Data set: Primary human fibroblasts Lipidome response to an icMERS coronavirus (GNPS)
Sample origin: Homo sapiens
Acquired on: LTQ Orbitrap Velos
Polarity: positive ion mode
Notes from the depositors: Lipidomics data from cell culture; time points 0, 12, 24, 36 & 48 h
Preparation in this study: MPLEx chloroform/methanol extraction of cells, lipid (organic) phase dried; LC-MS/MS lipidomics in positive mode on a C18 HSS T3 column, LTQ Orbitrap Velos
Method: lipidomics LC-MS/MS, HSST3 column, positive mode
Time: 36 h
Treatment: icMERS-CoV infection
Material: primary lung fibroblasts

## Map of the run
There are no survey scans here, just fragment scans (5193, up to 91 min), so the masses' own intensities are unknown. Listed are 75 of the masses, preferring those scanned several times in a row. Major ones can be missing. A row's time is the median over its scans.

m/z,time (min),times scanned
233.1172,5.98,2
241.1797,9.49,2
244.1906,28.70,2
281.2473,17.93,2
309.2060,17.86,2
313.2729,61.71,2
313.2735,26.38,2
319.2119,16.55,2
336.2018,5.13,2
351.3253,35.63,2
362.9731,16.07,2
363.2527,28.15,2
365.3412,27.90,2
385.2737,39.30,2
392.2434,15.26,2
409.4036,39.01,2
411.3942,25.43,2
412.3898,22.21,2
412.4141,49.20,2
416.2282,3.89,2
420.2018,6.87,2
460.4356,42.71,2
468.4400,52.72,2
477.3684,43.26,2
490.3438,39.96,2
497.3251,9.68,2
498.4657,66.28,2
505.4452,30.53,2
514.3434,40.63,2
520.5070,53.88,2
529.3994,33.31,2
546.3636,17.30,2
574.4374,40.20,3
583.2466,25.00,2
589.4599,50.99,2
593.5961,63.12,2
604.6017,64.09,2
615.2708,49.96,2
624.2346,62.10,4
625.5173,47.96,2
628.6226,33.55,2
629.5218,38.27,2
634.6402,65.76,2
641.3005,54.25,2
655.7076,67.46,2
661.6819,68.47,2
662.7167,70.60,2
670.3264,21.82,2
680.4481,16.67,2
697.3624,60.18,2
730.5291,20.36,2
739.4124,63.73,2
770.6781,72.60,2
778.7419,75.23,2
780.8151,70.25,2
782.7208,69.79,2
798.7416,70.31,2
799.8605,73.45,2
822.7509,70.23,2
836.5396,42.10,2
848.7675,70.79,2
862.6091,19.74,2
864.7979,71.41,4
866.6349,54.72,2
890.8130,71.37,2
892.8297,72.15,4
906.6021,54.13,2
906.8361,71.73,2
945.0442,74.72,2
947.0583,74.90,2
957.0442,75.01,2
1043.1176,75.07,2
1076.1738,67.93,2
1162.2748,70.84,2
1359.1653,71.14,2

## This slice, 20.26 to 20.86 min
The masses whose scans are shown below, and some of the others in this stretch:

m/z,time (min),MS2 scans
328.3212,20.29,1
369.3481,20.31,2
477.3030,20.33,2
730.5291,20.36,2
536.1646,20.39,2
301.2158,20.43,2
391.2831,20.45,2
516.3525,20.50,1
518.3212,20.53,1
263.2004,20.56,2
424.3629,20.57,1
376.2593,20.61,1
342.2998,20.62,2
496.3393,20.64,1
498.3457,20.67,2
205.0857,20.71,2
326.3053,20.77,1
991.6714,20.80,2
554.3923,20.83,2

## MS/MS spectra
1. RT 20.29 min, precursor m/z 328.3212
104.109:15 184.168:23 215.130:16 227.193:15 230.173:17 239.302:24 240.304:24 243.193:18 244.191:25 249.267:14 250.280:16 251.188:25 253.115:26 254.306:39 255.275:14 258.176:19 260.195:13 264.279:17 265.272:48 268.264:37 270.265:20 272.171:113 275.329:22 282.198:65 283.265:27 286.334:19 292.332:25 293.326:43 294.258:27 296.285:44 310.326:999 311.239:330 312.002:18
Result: Ion formula probably C20H42NO2+.

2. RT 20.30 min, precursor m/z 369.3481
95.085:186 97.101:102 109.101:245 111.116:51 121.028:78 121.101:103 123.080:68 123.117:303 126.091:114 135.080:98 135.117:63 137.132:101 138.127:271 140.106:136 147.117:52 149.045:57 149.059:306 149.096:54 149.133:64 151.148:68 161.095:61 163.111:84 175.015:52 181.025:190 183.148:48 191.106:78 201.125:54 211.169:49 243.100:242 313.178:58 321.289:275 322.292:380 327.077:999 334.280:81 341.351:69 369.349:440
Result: By mass alone: 151.148 C11H19+, 149.133 C11H17+, 147.117 C11H15+, 138.127 C9H16N+, 137.132 C10H17+, 135.117 C10H15+, 123.117 C9H15+, 121.101 C9H13+, 111.116 C8H15+, 109.101 C8H13+, 97.101 C7H13+, 95.085 C7H11+.

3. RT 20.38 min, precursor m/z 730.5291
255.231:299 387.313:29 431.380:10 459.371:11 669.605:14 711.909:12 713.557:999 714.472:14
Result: Ion formula C36H76NO13+; adduct and structure open. A better scan would help confirm this. Much of the strong signal is not assigned to this ion.

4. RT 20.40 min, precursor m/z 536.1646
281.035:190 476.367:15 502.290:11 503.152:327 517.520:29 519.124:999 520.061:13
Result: Reads as siloxane background ion. A better scan would help confirm this. Estimated probability 0.93.

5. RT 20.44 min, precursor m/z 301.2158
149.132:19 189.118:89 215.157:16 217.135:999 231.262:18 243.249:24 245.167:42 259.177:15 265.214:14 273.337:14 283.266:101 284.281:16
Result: Ion formula C20H29O2+; adduct and structure open. A better scan would help confirm this. Much of the strong signal is not assigned to this ion.

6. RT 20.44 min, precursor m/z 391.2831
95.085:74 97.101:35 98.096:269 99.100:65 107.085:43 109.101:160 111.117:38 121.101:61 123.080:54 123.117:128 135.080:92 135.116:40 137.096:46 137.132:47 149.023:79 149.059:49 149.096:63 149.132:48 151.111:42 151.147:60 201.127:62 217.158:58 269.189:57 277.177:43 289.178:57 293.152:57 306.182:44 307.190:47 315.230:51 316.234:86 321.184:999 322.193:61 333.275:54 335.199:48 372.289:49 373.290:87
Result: Ion formula probably C24H39O4+. A better scan would help confirm this. Much of the strong signal is not assigned to this ion.

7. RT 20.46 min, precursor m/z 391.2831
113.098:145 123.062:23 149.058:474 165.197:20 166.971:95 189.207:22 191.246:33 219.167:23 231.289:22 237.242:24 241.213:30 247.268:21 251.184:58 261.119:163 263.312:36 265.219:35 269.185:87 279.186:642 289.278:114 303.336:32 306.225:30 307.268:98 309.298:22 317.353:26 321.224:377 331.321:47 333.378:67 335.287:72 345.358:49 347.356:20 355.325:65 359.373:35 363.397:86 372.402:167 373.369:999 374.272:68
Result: Ion formula probably C24H39O4+. A better scan would help confirm this. Much of the strong signal is not assigned to this ion.

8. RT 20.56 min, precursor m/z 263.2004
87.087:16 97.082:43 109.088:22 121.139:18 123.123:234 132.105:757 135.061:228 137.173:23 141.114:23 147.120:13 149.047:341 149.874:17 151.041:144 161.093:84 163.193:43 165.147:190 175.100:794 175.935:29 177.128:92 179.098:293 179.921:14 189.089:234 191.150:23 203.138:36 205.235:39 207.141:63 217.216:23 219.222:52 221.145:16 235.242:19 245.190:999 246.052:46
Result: Ion formula probably C17H27O2+. Much of the strong signal is not assigned to this ion.

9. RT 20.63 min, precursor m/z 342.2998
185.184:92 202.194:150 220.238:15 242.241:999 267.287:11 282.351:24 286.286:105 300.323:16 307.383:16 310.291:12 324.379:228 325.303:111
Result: Ion formula C20H40NO3+; adduct and structure open. A better scan would help confirm this. Much of the strong signal is not assigned to this ion.

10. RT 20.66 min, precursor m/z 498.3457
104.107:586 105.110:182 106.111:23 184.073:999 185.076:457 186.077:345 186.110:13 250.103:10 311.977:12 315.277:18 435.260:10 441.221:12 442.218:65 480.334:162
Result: Ion formula C24H51NO7P+; adduct and structure open. Estimated probability 0.91. Class: Glycerophospholipids. The selected precursor is its M+2 isotope peak.

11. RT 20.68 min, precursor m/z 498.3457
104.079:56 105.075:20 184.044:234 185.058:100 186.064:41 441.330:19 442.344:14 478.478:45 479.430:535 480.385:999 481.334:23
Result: Ion formula probably C24H51NO7P+. The selected precursor is its M+2 isotope peak.

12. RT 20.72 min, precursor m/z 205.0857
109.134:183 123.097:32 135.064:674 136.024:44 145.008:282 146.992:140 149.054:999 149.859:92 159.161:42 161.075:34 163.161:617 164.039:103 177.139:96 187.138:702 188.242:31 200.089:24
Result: Ion formula C12H13O3+; adduct and structure open. A better scan would help confirm this. Much of the strong signal is not assigned to this ion.

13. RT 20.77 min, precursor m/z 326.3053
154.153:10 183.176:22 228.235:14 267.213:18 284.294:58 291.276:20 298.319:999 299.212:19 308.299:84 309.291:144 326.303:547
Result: Ion formula C20H40NO2+; adduct and structure open. Much of the strong signal is not assigned to this ion.

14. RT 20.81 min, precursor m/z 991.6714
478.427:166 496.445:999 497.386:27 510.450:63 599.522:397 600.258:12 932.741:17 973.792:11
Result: Ion formula C48H101N2O14P2+; adduct and structure open. A better scan would help confirm this. Estimated probability 0.97.
Assigned peaks:
  510.450 C31H60NO4+

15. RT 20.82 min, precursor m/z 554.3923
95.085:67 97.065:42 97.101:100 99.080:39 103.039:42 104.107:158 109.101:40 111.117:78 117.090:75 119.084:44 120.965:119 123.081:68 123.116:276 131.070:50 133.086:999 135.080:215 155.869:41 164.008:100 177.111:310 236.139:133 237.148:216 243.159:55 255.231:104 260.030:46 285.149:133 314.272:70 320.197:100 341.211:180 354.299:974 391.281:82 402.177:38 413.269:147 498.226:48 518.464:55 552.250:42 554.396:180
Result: By mass alone: 123.116 C9H15+, 111.117 C8H15+, 104.107 C5H14NO+, 97.101 C7H13+, 95.085 C7H11+. Possible markers: 104.107 (choline).

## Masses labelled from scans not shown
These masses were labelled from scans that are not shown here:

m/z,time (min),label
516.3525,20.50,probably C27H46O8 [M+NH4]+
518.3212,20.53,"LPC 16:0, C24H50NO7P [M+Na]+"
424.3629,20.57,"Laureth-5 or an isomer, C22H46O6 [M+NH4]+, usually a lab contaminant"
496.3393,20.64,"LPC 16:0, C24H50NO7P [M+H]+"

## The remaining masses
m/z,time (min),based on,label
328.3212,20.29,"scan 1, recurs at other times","tentatively C20H42NO2+ (perhaps background, or a peak's tail)"
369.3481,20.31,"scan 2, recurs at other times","not assigned (perhaps background, or a peak's tail)"
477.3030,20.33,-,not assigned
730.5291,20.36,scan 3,probably C36H76NO13+ (the spectrum may be mixed)
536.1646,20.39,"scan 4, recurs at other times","probably a siloxane background ion (perhaps background, or a peak's tail)"
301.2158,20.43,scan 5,probably C20H29O2+ (the spectrum may be mixed)
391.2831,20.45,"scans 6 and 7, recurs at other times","tentatively C24H39O4+ (the spectrum may be mixed) (perhaps background, or a peak's tail)"
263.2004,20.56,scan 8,tentatively C17H27O2+ (the spectrum may be mixed)
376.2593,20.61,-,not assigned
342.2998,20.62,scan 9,probably C20H40NO3+ (the spectrum may be mixed)
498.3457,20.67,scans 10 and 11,perhaps an isotope peak of C24H51NO7P+
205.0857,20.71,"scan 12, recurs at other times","probably C12H13O3+ (the spectrum may be mixed) (perhaps background, or a peak's tail)"
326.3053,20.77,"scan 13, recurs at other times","probably C20H40NO2+ (the spectrum may be mixed) (perhaps background, or a peak's tail)"
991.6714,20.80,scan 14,probably C48H101N2O14P2+
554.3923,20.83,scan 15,not assigned